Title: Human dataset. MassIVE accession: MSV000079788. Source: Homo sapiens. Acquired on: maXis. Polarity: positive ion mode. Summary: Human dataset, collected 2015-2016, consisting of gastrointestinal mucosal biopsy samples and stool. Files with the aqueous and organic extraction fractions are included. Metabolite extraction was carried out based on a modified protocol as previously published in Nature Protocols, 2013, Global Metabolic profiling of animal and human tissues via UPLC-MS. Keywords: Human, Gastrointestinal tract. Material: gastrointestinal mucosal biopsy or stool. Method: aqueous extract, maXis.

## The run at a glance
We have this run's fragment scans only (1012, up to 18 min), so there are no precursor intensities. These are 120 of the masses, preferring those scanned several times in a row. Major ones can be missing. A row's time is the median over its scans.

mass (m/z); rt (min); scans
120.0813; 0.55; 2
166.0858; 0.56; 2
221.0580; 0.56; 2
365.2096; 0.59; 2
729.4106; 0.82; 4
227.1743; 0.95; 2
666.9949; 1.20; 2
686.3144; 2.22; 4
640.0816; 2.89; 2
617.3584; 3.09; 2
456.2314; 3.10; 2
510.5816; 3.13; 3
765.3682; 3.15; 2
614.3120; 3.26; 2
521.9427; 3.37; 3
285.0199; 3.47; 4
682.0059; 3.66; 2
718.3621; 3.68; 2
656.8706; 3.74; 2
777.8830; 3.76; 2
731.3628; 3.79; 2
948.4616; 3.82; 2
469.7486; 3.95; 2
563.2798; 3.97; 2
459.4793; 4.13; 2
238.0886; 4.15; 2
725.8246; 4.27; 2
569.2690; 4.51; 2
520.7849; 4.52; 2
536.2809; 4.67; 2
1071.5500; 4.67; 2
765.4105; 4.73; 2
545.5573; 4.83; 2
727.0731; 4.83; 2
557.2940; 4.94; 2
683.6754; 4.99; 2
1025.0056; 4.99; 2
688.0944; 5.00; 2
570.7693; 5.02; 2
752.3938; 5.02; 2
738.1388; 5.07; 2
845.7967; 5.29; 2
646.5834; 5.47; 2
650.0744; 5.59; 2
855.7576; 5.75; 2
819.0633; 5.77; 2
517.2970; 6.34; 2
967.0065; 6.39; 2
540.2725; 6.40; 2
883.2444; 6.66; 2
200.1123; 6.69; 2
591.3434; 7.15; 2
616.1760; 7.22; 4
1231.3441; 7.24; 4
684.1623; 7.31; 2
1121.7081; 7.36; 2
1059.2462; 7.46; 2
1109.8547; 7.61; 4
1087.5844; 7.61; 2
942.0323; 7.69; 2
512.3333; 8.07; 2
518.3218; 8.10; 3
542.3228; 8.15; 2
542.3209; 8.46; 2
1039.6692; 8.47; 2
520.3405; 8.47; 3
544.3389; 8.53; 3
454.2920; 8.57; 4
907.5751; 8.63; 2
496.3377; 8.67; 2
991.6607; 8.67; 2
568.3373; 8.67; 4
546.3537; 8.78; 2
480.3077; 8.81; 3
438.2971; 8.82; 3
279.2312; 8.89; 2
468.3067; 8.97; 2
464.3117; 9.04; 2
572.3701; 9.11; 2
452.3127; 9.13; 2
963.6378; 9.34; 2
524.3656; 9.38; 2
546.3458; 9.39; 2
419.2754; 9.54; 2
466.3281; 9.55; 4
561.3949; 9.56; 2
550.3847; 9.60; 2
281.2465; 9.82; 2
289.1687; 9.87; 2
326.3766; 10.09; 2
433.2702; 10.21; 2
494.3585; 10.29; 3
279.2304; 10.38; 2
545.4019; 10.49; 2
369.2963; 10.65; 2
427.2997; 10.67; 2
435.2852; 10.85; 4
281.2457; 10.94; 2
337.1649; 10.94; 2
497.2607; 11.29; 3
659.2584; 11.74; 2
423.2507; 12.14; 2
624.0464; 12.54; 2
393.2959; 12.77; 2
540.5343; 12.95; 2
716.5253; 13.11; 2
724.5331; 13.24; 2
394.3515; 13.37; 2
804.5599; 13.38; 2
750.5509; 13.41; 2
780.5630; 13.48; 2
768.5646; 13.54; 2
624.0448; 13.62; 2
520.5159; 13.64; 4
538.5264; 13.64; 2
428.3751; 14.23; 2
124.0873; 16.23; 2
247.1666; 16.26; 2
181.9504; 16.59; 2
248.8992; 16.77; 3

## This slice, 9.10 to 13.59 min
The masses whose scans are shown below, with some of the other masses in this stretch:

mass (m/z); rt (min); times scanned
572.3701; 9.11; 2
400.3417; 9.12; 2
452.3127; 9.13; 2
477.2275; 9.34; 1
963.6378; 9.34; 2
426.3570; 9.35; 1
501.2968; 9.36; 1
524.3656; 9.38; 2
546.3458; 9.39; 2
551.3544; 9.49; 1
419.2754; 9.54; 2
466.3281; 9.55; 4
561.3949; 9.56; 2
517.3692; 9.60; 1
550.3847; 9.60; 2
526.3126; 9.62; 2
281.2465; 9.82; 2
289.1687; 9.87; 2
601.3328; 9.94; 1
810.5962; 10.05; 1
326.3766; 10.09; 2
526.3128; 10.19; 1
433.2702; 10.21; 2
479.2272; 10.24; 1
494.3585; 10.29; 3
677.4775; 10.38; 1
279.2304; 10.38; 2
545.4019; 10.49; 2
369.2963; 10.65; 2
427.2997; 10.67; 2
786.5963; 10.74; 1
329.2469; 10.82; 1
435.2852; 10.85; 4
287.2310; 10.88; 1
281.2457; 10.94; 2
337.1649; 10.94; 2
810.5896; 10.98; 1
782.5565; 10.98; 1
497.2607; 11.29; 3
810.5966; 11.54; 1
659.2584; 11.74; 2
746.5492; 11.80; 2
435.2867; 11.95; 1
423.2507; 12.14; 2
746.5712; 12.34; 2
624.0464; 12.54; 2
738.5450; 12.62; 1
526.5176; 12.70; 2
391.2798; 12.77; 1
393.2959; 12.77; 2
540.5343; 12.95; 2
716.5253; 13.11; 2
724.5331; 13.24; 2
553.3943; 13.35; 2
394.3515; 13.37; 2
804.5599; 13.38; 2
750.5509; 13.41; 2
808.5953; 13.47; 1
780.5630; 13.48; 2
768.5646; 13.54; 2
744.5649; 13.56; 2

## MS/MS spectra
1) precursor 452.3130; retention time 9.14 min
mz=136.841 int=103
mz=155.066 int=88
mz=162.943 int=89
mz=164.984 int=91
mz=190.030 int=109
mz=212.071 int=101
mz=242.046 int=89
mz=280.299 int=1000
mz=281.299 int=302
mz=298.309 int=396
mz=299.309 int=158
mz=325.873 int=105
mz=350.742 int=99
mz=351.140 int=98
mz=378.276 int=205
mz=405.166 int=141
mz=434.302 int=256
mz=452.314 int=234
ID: Best ion formula, uncertain: C22H47NO6P+.
Peaks: 280.299 C19H38N+; 298.309 C19H40NO+; 378.276 C19H41NO4P+ (C3H6O2 lost); 434.302 C22H45NO5P+ (H2O lost); 452.314 C22H47NO6P+ (precursor)

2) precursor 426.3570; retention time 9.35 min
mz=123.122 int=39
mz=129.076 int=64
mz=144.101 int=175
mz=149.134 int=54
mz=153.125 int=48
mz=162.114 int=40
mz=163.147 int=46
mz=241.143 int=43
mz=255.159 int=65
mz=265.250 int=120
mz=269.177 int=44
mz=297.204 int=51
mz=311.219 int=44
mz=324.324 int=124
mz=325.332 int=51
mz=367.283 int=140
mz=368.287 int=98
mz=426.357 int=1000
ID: The ion is C25H48NO4+.

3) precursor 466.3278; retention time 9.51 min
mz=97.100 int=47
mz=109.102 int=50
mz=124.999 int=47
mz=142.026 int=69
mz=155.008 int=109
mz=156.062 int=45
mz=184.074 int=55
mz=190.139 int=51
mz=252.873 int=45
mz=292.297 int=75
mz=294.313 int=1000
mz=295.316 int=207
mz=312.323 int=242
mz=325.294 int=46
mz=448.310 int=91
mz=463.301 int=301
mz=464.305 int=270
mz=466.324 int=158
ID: Probably LPE O-18:1, C23H48NO6P, as [M+H]+.
Peaks: 97.100 C7H13+; 109.102 C8H13+; 124.999 C2H6O4P+; 142.026 C2H9NO4P+; 292.297 C20H38N+; 294.313 C20H40N+; 312.323 C20H42NO+; 466.324 C23H49NO6P+ (precursor)

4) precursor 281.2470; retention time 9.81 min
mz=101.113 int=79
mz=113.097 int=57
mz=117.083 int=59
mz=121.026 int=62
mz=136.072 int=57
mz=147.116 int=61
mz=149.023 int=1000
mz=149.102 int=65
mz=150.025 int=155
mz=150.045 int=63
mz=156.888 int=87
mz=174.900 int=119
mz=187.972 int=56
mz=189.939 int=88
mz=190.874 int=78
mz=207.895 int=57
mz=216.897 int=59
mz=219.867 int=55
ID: Best ion formula, uncertain: C18H33O2+. Some main peaks are unassigned, so the spectrum may be mixed.

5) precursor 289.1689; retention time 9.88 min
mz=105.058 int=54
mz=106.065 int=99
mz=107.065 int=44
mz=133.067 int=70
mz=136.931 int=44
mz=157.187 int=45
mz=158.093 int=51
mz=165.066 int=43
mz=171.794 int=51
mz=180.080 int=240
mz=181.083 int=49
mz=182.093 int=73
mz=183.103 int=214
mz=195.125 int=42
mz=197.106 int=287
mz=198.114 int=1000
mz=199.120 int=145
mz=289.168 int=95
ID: [M+H]+ of C20H20N2; probably DTPD, Cc1ccccc1Nc1ccc(Nc2ccccc2C)cc1 or a near isomer. A better scan would help confirm this.
Peaks: 106.065 C7H8N+; 180.080 C13H10N+; 197.106 C13H13N2+ (C7H8 lost); 289.168 C20H21N2+ (precursor)
Possible structures for C20H20N2 [M+H]+ (probability): DTPD, Cc1ccccc1Nc1ccc(Nc2ccccc2C)cc1 (42%); Cc1ccc(Nc2ccc(Nc3ccccc3C)cc2)cc1 (16%); other (42%)

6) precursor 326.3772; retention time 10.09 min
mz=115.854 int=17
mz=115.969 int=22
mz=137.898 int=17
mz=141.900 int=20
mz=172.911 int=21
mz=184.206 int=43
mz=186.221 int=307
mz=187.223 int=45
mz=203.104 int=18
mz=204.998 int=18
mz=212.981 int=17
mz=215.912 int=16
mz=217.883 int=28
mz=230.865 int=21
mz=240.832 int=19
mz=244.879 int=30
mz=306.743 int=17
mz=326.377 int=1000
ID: [M]+ of C22H48N; a weak lead is Didecyl-dimethylammonium, CCCCCCCCCC[N+](C)(C)CCCCCCCCCC or something close to it. Likely class: Organonitrogen compounds.
Peaks: 184.206 C12H26N+; 186.221 C12H28N+; 326.377 C22H48N+ (precursor)

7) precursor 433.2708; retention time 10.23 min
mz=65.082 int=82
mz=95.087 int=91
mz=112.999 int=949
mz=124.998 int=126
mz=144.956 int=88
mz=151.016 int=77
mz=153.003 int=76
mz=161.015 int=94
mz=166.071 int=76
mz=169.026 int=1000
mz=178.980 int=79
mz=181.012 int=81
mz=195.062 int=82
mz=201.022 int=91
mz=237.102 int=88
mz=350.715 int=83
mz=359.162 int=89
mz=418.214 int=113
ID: Best ion formula, uncertain: C22H42O6P+.
Peaks: 112.999 CH6O4P+; 124.998 C2H6O4P+; 151.016 C4H8O4P+; 169.026 C4H10O5P+
Possible structures for C22H41O6P [M+H]+ (probability): CCCCCCCCC=CCCCCCCCC(=O)OCC1COP(=O)(OC)O1 (23%); other (77%)

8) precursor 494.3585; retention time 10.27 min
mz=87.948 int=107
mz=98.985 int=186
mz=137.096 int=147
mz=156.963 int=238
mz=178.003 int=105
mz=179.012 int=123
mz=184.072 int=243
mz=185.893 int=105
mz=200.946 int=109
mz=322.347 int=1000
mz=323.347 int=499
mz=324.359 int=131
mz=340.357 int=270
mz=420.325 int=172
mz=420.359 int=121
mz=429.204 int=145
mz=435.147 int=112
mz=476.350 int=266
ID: Best ion formula, uncertain: C25H53NO6P+.
Peaks: 98.985 H4O4P+; 137.096 C9H13O+; 184.072 C5H15NO4P+; 322.347 C22H44N+; 324.359 C22H46N+; 340.357 C22H46NO+; 420.325 C22H47NO4P+ (C3H6O2 lost); 420.359 C23H51NO3P+ (C2H2O3 lost); 476.350 C25H51NO5P+ (H2O lost)

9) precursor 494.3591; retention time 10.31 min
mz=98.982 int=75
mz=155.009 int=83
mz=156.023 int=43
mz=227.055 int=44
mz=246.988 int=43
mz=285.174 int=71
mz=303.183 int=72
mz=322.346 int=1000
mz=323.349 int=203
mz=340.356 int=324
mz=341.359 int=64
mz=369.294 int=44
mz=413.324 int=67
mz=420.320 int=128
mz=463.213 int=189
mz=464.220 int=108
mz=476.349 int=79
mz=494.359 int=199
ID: Probably LPE O-20:1, C25H52NO6P, as [M+H]+.
Peaks: 98.982 H4O4P+; 155.009 C3H8O5P+; 322.346 C22H44N+; 340.356 C22H46NO+; 420.320 C22H47NO4P+ (C3H6O2 lost); 476.349 C25H51NO5P+ (H2O lost); 494.359 C25H53NO6P+ (precursor)

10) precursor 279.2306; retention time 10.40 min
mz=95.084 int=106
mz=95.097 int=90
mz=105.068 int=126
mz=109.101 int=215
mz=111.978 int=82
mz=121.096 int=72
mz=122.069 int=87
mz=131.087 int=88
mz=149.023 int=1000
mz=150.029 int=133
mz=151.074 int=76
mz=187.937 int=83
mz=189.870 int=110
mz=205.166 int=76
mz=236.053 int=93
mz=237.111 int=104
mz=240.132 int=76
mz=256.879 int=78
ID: Best ion formula, uncertain: C18H31O2+. Some main peaks are unassigned, so the spectrum may be mixed.

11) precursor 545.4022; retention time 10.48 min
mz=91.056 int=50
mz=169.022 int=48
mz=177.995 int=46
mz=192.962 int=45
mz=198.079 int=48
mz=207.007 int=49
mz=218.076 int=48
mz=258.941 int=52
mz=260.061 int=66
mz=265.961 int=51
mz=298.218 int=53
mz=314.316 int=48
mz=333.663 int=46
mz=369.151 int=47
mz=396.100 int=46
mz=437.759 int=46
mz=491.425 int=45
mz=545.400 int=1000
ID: Best ion formula, uncertain: C28H58NaO8+. Another ion of the same compound would help confirm this.

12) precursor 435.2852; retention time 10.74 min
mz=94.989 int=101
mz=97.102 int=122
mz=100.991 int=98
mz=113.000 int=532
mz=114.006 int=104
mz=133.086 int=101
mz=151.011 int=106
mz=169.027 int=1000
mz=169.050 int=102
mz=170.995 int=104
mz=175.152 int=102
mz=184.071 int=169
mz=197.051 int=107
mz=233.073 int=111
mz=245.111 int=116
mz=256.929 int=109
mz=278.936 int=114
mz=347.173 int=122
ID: Best ion formula, uncertain: C22H44O6P+. A better scan would help confirm this.

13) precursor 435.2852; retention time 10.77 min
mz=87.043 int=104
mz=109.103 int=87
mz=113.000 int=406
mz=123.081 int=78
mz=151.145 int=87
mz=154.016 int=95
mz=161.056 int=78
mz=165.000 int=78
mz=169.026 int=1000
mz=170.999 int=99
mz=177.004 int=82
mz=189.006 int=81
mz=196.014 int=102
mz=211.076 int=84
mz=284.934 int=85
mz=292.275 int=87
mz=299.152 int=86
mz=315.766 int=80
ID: Likely formula C22H43O6P ([M+H]+, ion C22H44O6P+). A better scan would help confirm this.
Peaks: 87.043 C4H7O2+; 113.000 CH6O4P+; 123.081 C8H11O+; 169.026 C4H10O5P+
Possible structures for C22H43O6P [M+H]+ (probability): CCCCCCCCC=CCCCCCCC=COCC(O)COP(=O)(O)OC (in silico) (12%); other (88%)

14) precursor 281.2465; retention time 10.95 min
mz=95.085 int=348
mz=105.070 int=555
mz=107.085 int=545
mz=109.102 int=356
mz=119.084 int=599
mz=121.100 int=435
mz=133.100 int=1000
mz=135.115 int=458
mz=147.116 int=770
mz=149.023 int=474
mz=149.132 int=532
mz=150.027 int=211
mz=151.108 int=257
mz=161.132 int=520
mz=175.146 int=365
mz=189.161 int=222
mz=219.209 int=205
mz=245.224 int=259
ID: The ion is C18H33O2+. A better scan would help confirm this.
Peaks: 95.085 C7H11+; 105.070 C8H9+; 107.085 C8H11+; 109.102 C8H13+; 119.084 C9H11+; 121.100 C9H13+; 133.100 C10H13+; 135.115 C10H15+; 147.116 C11H15+; 149.132 C11H17+; 219.209 C16H27+ (C2H6O2 lost); 245.224 C18H29+ (2 H2O lost)

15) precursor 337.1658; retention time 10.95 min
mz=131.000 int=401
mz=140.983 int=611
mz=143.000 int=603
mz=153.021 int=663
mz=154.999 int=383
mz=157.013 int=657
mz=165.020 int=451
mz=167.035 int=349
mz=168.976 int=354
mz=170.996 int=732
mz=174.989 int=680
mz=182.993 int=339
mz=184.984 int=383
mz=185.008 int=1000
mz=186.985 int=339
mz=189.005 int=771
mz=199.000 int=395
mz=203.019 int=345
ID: Likely metal adduct ion. A better scan would help confirm this.

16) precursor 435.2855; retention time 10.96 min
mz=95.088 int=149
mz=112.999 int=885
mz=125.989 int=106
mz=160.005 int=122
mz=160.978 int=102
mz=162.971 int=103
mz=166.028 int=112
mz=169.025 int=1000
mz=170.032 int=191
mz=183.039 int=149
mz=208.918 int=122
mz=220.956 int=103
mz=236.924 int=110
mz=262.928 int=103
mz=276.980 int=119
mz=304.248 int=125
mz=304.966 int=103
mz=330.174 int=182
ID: Likely formula C22H43O6P ([M+H]+, ion C22H44O6P+). A better scan would help confirm this.
Peaks: 112.999 CH6O4P+; 169.025 C4H10O5P+
Possible structures for C22H43O6P [M+H]+ (probability): CCCCCCCCC=CCCCCCCC=COCC(O)COP(=O)(O)OC (in silico) (12%); other (88%)

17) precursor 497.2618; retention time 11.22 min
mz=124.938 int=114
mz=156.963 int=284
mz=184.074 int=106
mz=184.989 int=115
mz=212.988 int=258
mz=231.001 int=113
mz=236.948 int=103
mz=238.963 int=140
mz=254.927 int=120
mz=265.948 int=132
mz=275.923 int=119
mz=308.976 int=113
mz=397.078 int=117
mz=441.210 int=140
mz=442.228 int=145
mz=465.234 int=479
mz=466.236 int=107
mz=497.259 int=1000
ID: Neutral losses: CH4O to 465.234.

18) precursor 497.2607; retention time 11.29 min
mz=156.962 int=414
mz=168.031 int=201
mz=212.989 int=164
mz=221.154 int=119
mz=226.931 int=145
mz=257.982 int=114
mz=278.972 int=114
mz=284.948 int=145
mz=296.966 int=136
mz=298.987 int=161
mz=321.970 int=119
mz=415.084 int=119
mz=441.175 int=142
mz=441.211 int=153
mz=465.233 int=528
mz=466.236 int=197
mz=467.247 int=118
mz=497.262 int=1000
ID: Neutral losses: CH2O to 467.247, CH4O to 465.233.

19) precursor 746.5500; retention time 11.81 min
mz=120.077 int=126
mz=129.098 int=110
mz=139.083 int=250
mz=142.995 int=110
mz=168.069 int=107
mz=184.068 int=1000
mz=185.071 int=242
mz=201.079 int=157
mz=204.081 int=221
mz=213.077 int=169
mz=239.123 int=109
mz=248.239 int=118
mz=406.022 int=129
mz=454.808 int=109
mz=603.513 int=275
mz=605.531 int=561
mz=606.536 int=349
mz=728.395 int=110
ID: Best ion formula, uncertain: C44H77NO6P+. A better scan would help confirm this.

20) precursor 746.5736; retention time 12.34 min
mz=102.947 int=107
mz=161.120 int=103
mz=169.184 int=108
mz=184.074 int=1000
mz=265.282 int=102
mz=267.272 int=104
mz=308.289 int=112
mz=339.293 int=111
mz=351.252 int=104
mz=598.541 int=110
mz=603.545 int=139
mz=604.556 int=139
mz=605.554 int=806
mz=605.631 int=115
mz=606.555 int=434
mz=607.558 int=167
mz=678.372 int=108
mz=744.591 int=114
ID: Best ion formula, uncertain: C41H81NO8P+. Likely class: Glycerophospholipids.
Peaks: 351.252 C21H35O4+; 603.545 C36H76O4P+; 606.555 C35H77NO4P+

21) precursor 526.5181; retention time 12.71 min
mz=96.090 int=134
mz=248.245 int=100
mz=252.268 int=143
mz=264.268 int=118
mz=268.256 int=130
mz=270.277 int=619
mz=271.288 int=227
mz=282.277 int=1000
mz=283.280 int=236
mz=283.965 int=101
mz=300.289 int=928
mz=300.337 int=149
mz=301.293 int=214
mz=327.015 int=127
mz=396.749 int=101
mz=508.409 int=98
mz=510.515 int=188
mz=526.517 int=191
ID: Best ion formula, uncertain: C33H68NO3+.
Peaks: 252.268 C17H34N+; 264.268 C18H34N+; 270.277 C17H36NO+; 282.277 C18H36NO+; 300.289 C18H38NO2+; 526.517 C33H68NO3+ (precursor)

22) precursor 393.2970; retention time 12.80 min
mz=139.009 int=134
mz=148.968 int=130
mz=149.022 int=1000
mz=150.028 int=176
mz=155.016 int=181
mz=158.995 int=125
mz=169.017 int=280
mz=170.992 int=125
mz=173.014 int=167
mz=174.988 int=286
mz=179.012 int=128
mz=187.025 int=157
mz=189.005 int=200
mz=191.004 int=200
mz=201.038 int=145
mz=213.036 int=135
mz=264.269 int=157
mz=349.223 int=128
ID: Best ion formula, uncertain: C22H42NaO4+. A better scan would help confirm this. Some main peaks are unassigned, so the spectrum may be mixed.

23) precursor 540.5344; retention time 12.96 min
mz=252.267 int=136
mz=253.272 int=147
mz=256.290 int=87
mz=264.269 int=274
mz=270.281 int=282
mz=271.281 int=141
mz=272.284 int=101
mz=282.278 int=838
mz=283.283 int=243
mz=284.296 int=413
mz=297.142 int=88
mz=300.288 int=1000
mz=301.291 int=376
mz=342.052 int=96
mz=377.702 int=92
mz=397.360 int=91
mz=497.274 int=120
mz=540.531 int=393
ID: Best ion formula, uncertain: C34H70NO3+.
Peaks: 252.267 C17H34N+; 264.269 C18H34N+; 282.278 C18H36NO+; 284.296 C18H38NO+; 300.288 C18H38NO2+; 540.531 C34H70NO3+ (precursor)

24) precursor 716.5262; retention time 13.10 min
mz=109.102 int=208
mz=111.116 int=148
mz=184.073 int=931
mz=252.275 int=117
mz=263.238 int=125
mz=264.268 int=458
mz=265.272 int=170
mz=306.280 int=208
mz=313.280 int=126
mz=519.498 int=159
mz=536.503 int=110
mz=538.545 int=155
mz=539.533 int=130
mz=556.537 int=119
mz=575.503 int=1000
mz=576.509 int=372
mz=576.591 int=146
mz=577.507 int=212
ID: Best ion formula, uncertain: C39H75NO8P+.
Peaks: 109.102 C8H13+; 111.116 C8H15+; 263.238 C18H31O+; 264.268 C18H34N+; 306.280 C20H36NO+; 536.503 C34H66NO3+; 575.503 C37H67O4+

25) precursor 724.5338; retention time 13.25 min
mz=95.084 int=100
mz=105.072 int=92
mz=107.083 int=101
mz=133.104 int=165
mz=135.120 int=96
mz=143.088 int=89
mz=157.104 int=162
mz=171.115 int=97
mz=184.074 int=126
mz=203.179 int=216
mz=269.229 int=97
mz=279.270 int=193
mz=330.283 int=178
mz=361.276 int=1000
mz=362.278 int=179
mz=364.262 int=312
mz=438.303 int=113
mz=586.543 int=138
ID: Best ion formula, uncertain: C41H74NO9+.
Peaks: 95.084 C7H11+; 171.115 C13H15+; 203.179 C15H23+; 364.262 C25H34NO+; 438.303 C21H44NO8+

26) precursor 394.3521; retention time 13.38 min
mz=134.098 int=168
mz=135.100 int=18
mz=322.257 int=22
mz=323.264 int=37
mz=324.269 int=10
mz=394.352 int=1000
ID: Best ion formula, uncertain: C21H48NO5+. This spectrum alone may not be enough to confirm it.

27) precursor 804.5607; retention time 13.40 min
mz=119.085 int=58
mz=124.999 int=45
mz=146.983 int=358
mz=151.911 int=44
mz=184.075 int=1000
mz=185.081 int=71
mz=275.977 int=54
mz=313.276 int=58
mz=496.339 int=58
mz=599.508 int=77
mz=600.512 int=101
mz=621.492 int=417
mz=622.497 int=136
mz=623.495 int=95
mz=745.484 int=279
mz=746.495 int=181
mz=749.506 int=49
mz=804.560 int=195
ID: Neutral losses: C3H9N to 745.484. Fragments with one fitting formula: 119.085 C9H11+.

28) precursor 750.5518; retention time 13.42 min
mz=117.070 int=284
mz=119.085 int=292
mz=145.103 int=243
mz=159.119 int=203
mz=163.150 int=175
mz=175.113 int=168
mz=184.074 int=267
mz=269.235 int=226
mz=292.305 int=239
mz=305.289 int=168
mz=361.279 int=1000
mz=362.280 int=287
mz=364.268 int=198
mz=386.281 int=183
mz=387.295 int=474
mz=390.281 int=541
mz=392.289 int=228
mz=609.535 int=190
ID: Neutral losses: C2H8NO4P to 609.535. Fragments with one fitting formula: 119.085 C9H11+, 117.070 C9H9+.

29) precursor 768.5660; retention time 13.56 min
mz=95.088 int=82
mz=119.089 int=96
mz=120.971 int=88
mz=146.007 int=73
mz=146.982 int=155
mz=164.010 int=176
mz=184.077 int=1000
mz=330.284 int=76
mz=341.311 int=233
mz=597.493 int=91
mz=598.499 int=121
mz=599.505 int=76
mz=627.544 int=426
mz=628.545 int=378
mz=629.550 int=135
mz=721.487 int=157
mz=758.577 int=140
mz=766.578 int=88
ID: Neutral losses: C2H8NO4P to 627.544.

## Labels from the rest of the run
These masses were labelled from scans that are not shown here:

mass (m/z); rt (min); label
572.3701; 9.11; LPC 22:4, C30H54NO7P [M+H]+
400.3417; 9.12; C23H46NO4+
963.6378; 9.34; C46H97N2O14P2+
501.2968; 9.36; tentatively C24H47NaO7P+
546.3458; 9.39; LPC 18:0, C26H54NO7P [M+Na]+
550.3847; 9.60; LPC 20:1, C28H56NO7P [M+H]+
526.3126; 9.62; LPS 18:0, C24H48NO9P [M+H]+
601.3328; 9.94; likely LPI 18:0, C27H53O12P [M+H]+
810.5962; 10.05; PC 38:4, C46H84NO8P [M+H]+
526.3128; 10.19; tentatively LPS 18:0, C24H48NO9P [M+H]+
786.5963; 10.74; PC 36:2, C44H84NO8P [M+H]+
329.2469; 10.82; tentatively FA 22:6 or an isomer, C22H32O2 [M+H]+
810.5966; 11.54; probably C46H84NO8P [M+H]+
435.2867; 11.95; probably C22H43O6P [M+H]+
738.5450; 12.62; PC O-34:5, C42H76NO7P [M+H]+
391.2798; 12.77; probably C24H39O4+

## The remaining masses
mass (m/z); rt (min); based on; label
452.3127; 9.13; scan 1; tentatively C22H47NO6P+
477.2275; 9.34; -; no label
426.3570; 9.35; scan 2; probably C25H48NO4+
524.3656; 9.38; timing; probably [M+H]+ of the molecule that gives 546.3458 (LPC 18:0)
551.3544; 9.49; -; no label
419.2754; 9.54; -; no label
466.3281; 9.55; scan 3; likely LPE O-18:1, C23H48NO6P [M+H]+
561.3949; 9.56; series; likely an ethoxylated polymer, one of a series with steps of C2H4O
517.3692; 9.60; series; likely an ethoxylated polymer, one of a series with steps of C2H4O
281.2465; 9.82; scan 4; tentatively C18H33O2+ (the spectrum may be mixed)
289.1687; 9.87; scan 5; likely DTPD or an isomer, C20H20N2 [M+H]+, usually a lab contaminant
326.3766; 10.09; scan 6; tentatively Didecyl-dimethylammonium or an isomer, C22H48N [M]+, usually a lab contaminant
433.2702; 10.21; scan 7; tentatively C22H42O6P+
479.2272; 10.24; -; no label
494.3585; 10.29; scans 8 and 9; likely LPE O-20:1, C25H52NO6P [M+H]+
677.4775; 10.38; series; likely an ethoxylated polymer, one of a series with steps of C2H4O
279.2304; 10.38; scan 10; tentatively C18H31O2+ (the spectrum may be mixed)
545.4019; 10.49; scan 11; tentatively C28H58NaO8+, in a PEG-type series, so probably a contaminant
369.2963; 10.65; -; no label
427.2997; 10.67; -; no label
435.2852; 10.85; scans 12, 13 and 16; probably C22H43O6P [M+H]+
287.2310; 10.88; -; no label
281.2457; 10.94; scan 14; probably C18H33O2+
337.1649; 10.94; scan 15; probably a metal adduct ion
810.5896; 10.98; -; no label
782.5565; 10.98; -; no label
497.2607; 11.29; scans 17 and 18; no label
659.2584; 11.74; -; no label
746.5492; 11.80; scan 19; tentatively C44H77NO6P+
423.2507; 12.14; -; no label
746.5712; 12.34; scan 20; tentatively C41H81NO8P+
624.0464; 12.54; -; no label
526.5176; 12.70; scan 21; tentatively C33H68NO3+
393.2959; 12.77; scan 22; tentatively C22H42NaO4+ (the spectrum may be mixed)
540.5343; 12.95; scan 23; tentatively C34H70NO3+
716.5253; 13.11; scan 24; tentatively C39H75NO8P+
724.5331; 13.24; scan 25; tentatively C41H74NO9+
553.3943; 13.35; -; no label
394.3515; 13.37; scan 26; tentatively C21H48NO5+
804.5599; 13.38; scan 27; no label
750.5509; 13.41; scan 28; no label
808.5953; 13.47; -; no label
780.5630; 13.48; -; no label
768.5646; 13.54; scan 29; no label
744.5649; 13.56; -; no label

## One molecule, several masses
- At 9.39 min, 2 masses probably come from one molecule, LPC 18:0 (C26H54NO7P): 546.3458 [M+Na]+ and 524.3656 [M+H]+.